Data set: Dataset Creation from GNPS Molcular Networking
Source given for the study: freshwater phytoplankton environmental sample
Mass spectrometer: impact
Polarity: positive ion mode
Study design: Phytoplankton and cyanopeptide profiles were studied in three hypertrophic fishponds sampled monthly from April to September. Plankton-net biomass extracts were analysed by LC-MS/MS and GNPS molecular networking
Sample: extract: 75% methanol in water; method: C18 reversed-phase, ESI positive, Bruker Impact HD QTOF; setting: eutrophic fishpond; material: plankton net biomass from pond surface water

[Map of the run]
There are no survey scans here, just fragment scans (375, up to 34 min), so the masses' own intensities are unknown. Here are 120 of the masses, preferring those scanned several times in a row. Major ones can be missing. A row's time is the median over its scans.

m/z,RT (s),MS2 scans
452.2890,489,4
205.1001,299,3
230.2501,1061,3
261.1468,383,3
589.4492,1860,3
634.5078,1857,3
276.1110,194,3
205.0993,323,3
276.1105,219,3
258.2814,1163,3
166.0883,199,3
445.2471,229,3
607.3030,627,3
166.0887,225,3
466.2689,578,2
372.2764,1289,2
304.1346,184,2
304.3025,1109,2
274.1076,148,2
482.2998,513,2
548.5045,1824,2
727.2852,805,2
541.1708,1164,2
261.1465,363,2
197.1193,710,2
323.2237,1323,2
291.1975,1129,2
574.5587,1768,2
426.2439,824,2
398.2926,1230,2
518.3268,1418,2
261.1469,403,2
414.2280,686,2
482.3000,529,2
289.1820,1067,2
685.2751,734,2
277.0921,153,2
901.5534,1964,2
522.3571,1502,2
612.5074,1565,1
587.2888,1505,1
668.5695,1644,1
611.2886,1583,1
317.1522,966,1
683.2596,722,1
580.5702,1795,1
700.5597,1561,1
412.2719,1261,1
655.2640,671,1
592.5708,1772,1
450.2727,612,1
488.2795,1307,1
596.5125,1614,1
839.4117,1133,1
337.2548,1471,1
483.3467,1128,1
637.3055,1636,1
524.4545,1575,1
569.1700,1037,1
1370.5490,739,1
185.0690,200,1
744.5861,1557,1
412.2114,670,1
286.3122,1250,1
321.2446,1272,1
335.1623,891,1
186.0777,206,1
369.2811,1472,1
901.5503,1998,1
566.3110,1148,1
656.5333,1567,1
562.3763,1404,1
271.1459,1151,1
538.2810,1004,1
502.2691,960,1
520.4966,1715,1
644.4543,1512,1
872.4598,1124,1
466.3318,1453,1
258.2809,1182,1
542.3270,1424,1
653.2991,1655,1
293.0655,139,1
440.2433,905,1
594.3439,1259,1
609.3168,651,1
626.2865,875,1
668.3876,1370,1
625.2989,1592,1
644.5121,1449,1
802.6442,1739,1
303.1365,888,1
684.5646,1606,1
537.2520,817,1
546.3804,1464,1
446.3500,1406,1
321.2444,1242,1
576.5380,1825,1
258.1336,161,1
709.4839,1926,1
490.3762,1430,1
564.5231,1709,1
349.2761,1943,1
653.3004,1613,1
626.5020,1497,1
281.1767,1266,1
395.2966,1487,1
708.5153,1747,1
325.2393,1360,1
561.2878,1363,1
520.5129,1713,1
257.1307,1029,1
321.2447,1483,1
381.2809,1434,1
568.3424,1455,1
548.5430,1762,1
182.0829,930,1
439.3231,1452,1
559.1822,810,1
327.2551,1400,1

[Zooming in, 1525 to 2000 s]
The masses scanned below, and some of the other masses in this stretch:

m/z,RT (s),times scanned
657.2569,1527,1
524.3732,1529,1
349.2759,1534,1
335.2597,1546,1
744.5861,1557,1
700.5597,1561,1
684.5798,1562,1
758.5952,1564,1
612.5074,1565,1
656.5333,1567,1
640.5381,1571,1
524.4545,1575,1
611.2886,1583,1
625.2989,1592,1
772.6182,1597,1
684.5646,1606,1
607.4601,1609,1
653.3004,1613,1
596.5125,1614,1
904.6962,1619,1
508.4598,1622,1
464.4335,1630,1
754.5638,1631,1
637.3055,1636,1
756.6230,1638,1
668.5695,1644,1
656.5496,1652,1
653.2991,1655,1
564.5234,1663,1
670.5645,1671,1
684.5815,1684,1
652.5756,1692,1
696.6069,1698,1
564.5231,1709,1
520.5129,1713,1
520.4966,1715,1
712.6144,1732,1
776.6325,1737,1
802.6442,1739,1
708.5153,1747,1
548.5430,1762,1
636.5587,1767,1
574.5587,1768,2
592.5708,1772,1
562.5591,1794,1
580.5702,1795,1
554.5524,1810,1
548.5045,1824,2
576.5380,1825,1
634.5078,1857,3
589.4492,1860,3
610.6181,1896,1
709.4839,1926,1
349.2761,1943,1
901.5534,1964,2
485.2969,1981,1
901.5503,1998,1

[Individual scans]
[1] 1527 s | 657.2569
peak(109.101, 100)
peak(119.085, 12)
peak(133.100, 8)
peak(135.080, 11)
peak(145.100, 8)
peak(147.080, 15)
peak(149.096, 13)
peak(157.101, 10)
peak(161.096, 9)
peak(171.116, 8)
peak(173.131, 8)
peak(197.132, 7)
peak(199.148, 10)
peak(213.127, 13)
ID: Small ions: 119.085 C9H11+, 109.101 C8H13+. Formula candidates: C34H41O13+ 0.16. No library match.

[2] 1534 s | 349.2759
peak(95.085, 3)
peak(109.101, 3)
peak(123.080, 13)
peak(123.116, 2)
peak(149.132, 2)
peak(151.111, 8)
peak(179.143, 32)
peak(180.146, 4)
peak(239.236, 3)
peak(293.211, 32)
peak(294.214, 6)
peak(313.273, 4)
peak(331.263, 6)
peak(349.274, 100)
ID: Composition C22H37O3+; not identified further.
Assigned peaks: 95.085 C7H11+; 109.101 C8H13+; 123.080 C8H11O+; 123.116 C9H15+; 149.132 C11H17+; 151.111 C10H15O+ (loss of C12H22O2); 179.143 C12H19O+ (loss of C10H18O2); 239.236 C16H31O+ (loss of C6H6O2); 293.211 C18H29O3+ (loss of C4H8); 331.263 C22H35O2+ (loss of H2O); 349.274 precursor

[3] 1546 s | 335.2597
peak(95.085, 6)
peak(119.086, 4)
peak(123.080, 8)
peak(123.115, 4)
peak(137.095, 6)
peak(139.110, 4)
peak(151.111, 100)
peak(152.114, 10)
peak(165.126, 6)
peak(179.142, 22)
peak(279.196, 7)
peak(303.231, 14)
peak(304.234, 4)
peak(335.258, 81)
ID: C21H35O3+; most likely C21H34O3 as [M+H]+. No structure assigned.
Possible structures for C21H34O3 [M+H]+ (probability): CCCc1oc(C=CCCCCCCCCC(=O)OC)c(C)c1C (in silico) 16%; COC(=O)CC(C)CCC1(C)C2=C(CCC1C)C(C)(C)C(=O)CC2 3%; not listed 81%
Assigned peaks: 95.085 C7H11+; 123.080 C8H11O+; 137.095 C9H13O+ (loss of C12H22O2); 151.111 C10H15O+ (loss of C11H20O2); 165.126 C11H17O+ (loss of C10H18O2); 179.142 C12H19O+ (loss of C9H16O2); 279.196 C17H27O3+ (loss of C4H8); 303.231 C20H31O2+ (loss of CH4O); 335.258 precursor

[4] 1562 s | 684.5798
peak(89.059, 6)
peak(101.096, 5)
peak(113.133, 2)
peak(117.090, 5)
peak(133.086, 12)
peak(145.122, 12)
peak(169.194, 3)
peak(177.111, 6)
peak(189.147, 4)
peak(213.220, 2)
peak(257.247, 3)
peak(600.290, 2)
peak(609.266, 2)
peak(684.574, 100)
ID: Small ions: 169.194 C12H25+, 113.133 C8H17+, 89.059 C4H9O2+. Commonly read as 89.059 (polyethylene glycol unit), though other structures fit. No confident formula. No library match.

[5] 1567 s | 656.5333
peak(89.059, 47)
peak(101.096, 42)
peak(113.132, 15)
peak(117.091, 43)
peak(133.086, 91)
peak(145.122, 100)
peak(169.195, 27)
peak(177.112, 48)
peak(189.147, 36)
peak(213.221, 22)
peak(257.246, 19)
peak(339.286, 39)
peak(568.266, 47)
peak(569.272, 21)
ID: C34H74NO10+; most likely C34H70O10 as [M+NH4]+. No structure assigned. Likely class: Organooxygen compounds.
Possible structures for C34H70O10 [M+NH4]+ (probability): CCCCCCCCCCCCOCCOCCOCCOCCOCCOCCOCCOCCOCCOCCCC 45%; CCCCCCCCCCCCOCCOCCOCCOCCOCCOCCOCCOCCOCCOCC(C)C (in silico) 4%; not listed 51%
Assigned peaks: 101.096 C6H13O+; 113.132 C8H17+; 117.091 C6H13O2+; 145.122 C8H17O2+; 169.195 C12H25+; 189.147 C10H21O3+; 213.221 C14H29O+; 257.246 C16H33O2+; 339.286 C21H39O3+

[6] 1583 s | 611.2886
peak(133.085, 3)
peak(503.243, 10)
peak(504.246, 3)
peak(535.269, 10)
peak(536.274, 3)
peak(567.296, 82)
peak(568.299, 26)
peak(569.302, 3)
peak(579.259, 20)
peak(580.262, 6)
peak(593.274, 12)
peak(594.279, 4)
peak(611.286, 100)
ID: C35H39N4O6+; most likely C35H38N4O6 as [M+H]+. No structure assigned. Likely class: Tetrapyrroles and derivatives.
Possible structures for C35H38N4O6 [M+H]+ (probability): CCC1c2cc3[nH]c4c(c3C)C(=O)C(C(=O)O)c4c3nc(cc4[nH]c(cc(n2)C1C)c(C(C)=O)c4C)C(C)C3CCC(=O)OC 23%; not listed 77%
Assigned peaks: 535.269 C33H35N4O3+ (loss of C2H4O3); 567.296 C34H39N4O4+ (loss of CO2); 579.259 C34H35N4O5+ (loss of CH4O); 593.274 C35H37N4O5+ (loss of H2O); 611.286 precursor

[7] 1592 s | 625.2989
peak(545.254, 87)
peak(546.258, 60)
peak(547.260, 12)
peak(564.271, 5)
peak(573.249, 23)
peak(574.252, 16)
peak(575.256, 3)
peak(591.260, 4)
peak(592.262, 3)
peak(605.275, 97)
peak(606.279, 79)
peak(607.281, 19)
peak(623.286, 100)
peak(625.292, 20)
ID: Formula candidates: C33H46NaO10+ 0.10. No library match.

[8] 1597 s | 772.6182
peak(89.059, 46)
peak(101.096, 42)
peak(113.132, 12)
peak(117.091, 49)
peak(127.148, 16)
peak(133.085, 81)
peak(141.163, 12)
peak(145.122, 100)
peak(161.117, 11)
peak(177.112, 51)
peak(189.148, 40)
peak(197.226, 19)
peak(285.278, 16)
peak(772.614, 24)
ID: C40H86NO12+; most likely C40H82O12 as [M+NH4]+. No structure assigned. Likely class: Organooxygen compounds.
Possible structures for C40H82O12 [M+NH4]+ (probability): CCCCCCCCCCCCCCOCCOCCOCCOCCOCCOCCOCCOCCOCCOCCOCCOCCCC (in silico) 17%; not listed 83%
Assigned peaks: 89.059 C4H9O2+; 101.096 C6H13O+; 113.132 C8H17+; 117.091 C6H13O2+; 127.148 C9H19+; 133.085 C6H13O3+; 141.163 C10H21+; 145.122 C8H17O2+; 161.117 C8H17O3+; 177.112 C8H17O4+; 189.148 C10H21O3+; 197.226 C14H29+; 285.278 C18H37O2+; 772.614 precursor

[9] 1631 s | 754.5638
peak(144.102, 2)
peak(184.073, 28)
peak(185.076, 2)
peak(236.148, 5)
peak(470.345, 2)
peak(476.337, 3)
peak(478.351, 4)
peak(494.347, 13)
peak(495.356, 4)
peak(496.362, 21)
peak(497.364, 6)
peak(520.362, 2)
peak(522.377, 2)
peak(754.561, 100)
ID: Level 3: DGTS 36:7 | C46H75NO7 | [M+H]+.
Assigned peaks: 144.102 C7H14NO2+; 236.148 C10H22NO5+; 470.345 C26H48NO6+; 476.337 C28H46NO5+; 478.351 C28H48NO5+; 494.347 C28H48NO6+; 496.362 C28H50NO6+; 520.362 C30H50NO6+; 522.377 C30H52NO6+; 754.561 precursor

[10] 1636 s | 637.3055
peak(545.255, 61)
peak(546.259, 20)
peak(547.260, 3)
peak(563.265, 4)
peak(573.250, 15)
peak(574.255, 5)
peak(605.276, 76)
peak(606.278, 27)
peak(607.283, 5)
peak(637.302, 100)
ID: C37H41N4O6+; most likely C37H40N4O6 as [M+H]+. No structure assigned. Likely class: Tetrapyrroles and derivatives.
Possible structures for C37H40N4O6 [M+H]+ (probability): C=Cc1c(C)c2cc3[nH]c(cc4nc(c(CC(=O)OC)c5nc(cc1[nH]2)C(C)=C5C(=O)OC)C(CCC(=O)OC)C4C)c(C)c3C=C 33%; C=Cc1cc2cc3[nH]c(cc4nc(cc5nc(cc1[nH]2)C(C)=C5CCC(=O)OC)C(CCC(=O)OC)=C4C)c(C)c3CCC(=O)OC 3%; not listed 64%
Assigned peaks: 545.255 C34H33N4O3+ (loss of C3H8O3); 563.265 C34H35N4O4+ (loss of C3H6O2); 573.250 C35H33N4O4+; 605.276 C36H37N4O5+ (loss of CH4O); 637.302 precursor

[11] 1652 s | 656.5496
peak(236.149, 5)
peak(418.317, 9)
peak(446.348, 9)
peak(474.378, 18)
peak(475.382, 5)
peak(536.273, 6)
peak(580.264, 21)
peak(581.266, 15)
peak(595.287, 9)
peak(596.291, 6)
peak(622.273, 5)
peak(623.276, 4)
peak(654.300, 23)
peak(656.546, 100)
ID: [M+H]+ of DGTS 28:0, C38H73NO7 (rule-based lipid annotation).
Assigned peaks: 236.149 C10H22NO5+; 418.317 C22H44NO6+; 446.348 C24H48NO6+; 474.378 C26H52NO6+ (loss of C12H22O); 656.546 precursor

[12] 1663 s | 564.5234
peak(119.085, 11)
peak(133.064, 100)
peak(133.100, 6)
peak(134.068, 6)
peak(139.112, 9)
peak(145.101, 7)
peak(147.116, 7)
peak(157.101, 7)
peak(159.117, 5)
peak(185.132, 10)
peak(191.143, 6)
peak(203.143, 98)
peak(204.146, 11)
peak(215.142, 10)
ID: Small ions: 159.117 C12H15+, 157.101 C12H13+, 147.116 C11H15+, 145.101 C11H13+. No confident formula. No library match.

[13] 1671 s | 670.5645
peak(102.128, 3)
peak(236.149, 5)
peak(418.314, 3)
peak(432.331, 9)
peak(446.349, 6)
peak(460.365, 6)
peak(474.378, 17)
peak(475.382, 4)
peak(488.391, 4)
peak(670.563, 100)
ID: Tentative composition C39H76NO7+.
Assigned peaks: 102.128 C6H16N+; 236.149 C10H22NO5+; 418.314 C22H44NO6+; 432.331 C23H46NO6+; 446.349 C24H48NO6+; 460.365 C25H50NO6+; 474.378 C26H52NO6+ (loss of C13H24O); 488.391 C27H54NO6+ (loss of C12H22O); 670.563 precursor

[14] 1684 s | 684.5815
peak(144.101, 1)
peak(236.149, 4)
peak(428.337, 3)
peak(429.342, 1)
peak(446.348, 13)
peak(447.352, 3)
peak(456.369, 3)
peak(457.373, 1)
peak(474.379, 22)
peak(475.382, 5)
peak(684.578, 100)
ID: Fragments are those of a DGTS or DGTA betaine lipid. Mass fits DGTS 30:0, C40H77NO7, as [M+H]+.
Assigned peaks: 236.149 C10H22NO5+; 428.337 C24H46NO5+; 446.348 C24H48NO6+; 456.369 C26H50NO5+; 474.379 C26H52NO6+; 684.578 precursor

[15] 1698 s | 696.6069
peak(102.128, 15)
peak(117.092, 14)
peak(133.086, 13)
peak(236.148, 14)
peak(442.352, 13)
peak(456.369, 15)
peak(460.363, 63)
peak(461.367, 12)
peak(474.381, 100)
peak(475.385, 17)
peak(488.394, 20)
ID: Tentative composition C38H82NO9+. A better scan would help confirm this.

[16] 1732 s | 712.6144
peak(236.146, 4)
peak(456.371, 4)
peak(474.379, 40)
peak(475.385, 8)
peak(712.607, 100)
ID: C42H82NO7+; most likely C42H81NO7 as [M+H]+. No structure assigned. Likely class: Glycerolipids.
Assigned peaks: 456.371 C26H50NO5+; 474.379 C26H52NO6+; 712.607 precursor

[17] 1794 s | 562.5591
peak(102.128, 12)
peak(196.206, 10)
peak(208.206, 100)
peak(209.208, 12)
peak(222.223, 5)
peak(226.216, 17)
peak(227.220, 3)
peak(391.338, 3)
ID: A weak lead: Cer 37:1;O2, C37H73NO3, [M+H-H2O]+.
Assigned peaks: 102.128 C6H16N+; 196.206 C13H26N+; 208.206 C14H26N+; 222.223 C15H28N+; 226.216 C14H28NO+

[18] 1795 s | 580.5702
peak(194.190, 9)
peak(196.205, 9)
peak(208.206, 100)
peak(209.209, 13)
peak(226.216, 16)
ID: Elutes with scan 17, and together they fit one molecule, C37H73NO3, as [M+H-H2O]+ there and [M+H]+ here. Likely the lipid Cer 37:1;O2 (C37H73NO3, [M+H]+).
Assigned peaks: 194.190 C13H24N+; 196.205 C13H26N+; 208.206 C14H26N+; 226.216 C14H28NO+

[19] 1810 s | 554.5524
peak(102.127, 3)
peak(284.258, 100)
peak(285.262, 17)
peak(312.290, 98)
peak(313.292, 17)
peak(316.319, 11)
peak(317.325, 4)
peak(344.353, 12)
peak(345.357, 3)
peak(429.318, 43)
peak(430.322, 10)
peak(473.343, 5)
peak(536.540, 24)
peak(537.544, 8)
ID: C35H72NO3+; most likely C35H71NO3 as [M+H]+. No structure assigned. Likely class: Fatty Acyls.
Possible structures for C35H71NO3 [M+H]+ (probability): N-(3-hexadecoxy-2-hydroxypropyl)hexadecanamide, CCCCCCCCCCCCCCCCOCC(O)CNC(=O)CCCCCCCCCCCCCCC 17%; N-[(2S)-1-hexadecoxy-3-hydroxypropan-2-yl]hexadecanamide, CCCCCCCCCCCCCCCCOCC(CO)NC(=O)CCCCCCCCCCCCCCC 13%; N-(3-hexadecoxypropyl)-N-hydroxyhexadecanamide, CCCCCCCCCCCCCCCCOCCCN(O)C(=O)CCCCCCCCCCCCCCC 3%; not listed 67%
Assigned peaks: 284.258 C17H34NO2+; 312.290 C19H38NO2+; 316.319 C19H42NO2+; 344.353 C21H46NO2+; 536.540 C35H70NO2+ (loss of H2O)

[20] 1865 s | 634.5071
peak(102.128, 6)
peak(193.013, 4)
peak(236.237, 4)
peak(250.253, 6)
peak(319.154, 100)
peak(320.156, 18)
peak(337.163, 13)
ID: C38H68NO6+; most likely C38H64O6 as [M+NH4]+. No structure assigned. Likely class: Benzene and substituted derivatives.
Possible structures for C38H64O6 [M+NH4]+ (probability): CCCCCCCCCCOC(=O)c1ccc(C(=O)OCCCCCCCCC)cc1C(=O)OCCCCCCCCCC (in silico) 6%; CC(C)CCCCCCCOC(=O)c1ccc(C(=O)OCCCCCCCC(C)C)c(C(=O)OCCCCCCC(C)C)c1 (in silico) 4%; not listed 90%
Assigned peaks: 193.013 C9H5O5+; 236.237 C16H30N+; 250.253 C17H32N+; 319.154 C18H23O5+; 337.163 C18H25O6+

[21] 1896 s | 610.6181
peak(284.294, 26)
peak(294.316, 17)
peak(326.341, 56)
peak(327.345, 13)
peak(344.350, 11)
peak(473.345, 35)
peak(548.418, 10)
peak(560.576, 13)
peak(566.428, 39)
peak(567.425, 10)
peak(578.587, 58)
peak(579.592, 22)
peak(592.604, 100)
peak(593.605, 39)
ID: Likely the lipid Cer 39:0;O2 (C39H79NO3, [M+H]+).
Assigned peaks: 284.294 C18H38NO+; 294.316 C20H40N+; 326.341 C21H44NO+; 344.350 C21H46NO2+; 560.576 C38H74NO+; 578.587 C38H76NO2+ (loss of CH4O); 592.604 C39H78NO2+ (loss of H2O)

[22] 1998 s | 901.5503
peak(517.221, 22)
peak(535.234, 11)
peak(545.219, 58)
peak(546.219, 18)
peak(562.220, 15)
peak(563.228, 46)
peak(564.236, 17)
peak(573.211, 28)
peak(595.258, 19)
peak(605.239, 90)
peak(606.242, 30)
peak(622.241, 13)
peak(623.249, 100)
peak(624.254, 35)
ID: C55H73N4O7+; most likely C55H72N4O7 as [M+H]+. No structure assigned. Likely class: Tetrapyrroles and derivatives.
Assigned peaks: 535.234 C32H31N4O4+; 545.219 C33H29N4O4+; 562.220 C35H32NO6+; 563.228 C33H31N4O5+; 564.236 C35H34NO6+; 573.211 C34H29N4O5+; 595.258 C34H35N4O6+; 605.239 C35H33N4O6+; 623.249 C35H35N4O7+

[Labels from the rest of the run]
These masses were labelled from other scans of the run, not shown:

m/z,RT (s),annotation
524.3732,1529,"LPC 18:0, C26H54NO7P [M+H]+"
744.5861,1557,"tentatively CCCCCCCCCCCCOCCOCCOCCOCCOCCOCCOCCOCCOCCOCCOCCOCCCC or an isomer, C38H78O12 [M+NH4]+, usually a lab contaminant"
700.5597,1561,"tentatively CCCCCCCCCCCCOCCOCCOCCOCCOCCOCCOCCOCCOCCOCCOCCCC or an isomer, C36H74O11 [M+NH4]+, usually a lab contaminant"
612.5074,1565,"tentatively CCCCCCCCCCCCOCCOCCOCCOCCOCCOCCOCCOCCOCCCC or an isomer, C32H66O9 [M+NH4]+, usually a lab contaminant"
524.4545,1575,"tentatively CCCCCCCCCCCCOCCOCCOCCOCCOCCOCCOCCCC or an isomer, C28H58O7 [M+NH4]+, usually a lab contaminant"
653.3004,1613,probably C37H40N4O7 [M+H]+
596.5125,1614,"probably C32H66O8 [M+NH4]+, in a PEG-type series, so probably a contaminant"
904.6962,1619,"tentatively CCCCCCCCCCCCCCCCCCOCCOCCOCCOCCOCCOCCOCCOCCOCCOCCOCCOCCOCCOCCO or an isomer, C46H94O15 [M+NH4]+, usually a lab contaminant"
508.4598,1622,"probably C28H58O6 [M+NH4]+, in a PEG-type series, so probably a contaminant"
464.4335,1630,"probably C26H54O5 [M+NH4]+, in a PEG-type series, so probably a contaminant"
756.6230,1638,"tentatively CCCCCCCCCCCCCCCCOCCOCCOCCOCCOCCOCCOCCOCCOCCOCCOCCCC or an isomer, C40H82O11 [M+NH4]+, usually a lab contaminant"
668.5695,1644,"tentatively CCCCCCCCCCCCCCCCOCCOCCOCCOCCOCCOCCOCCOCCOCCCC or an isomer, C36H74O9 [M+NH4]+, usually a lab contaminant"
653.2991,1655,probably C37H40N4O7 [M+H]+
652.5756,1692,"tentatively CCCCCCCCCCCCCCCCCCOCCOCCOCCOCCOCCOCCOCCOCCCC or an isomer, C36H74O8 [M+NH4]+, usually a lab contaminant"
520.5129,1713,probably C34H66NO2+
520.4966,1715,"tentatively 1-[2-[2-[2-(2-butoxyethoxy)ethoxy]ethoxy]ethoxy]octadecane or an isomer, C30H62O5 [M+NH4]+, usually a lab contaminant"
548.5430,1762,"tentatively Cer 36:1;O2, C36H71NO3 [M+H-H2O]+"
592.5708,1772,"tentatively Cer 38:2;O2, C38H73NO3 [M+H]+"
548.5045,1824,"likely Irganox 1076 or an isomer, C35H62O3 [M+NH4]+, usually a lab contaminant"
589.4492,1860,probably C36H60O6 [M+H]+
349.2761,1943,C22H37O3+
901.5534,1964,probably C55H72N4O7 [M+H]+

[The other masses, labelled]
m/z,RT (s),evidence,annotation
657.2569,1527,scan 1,not assigned
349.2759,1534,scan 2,C22H37O3+
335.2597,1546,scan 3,probably C21H34O3 [M+H]+
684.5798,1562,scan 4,not assigned
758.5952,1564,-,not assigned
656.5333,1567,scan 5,probably C34H70O10 [M+NH4]+
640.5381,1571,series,"probably a PEG-type polymer or detergent, one of a series with steps of C2H4O"
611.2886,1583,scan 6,probably C35H38N4O6 [M+H]+
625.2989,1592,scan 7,not assigned
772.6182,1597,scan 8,"probably C40H82O12 [M+NH4]+, in a PEG-type series, so probably a contaminant"
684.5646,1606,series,"probably a PEG-type polymer or detergent, one of a series with steps of C2H4O"
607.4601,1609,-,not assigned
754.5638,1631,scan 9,"DGTS 36:7, C46H75NO7 [M+H]+"
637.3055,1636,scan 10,probably C37H40N4O6 [M+H]+
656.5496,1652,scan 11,"DGTS 28:0, C38H73NO7 [M+H]+"
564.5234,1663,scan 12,not assigned
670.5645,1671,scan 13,tentatively C39H76NO7+
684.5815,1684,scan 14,"DGTS 30:0, C40H77NO7 [M+H]+"
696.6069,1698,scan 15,tentatively C38H82NO9+
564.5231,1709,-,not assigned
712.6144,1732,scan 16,probably C42H81NO7 [M+H]+
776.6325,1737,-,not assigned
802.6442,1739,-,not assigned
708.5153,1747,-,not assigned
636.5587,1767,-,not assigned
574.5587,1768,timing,probably [M+H-H2O]+ of the molecule that gives 592.5708 (tentatively Cer 38:2;O2)
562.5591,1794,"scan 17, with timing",probably [M+H-H2O]+ of the molecule that gives 580.5702 (likely Cer 37:1;O2)
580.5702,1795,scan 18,"likely Cer 37:1;O2, C37H73NO3 [M+H]+"
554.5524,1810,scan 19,probably C35H71NO3 [M+H]+
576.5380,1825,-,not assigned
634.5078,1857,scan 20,probably C38H64O6 [M+NH4]+
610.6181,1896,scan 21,"likely Cer 39:0;O2, C39H79NO3 [M+H]+"
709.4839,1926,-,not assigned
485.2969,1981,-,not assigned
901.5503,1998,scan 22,probably C55H72N4O7 [M+H]+

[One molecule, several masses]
- At 1772 s, 2 masses probably come from one molecule, tentatively Cer 38:2;O2 (C38H73NO3): 592.5708 [M+H]+ and 574.5587 [M+H-H2O]+.
- At 1795 s, 2 masses probably come from one molecule, likely Cer 37:1;O2 (C37H73NO3): 580.5702 [M+H]+ and 562.5591 [M+H-H2O]+.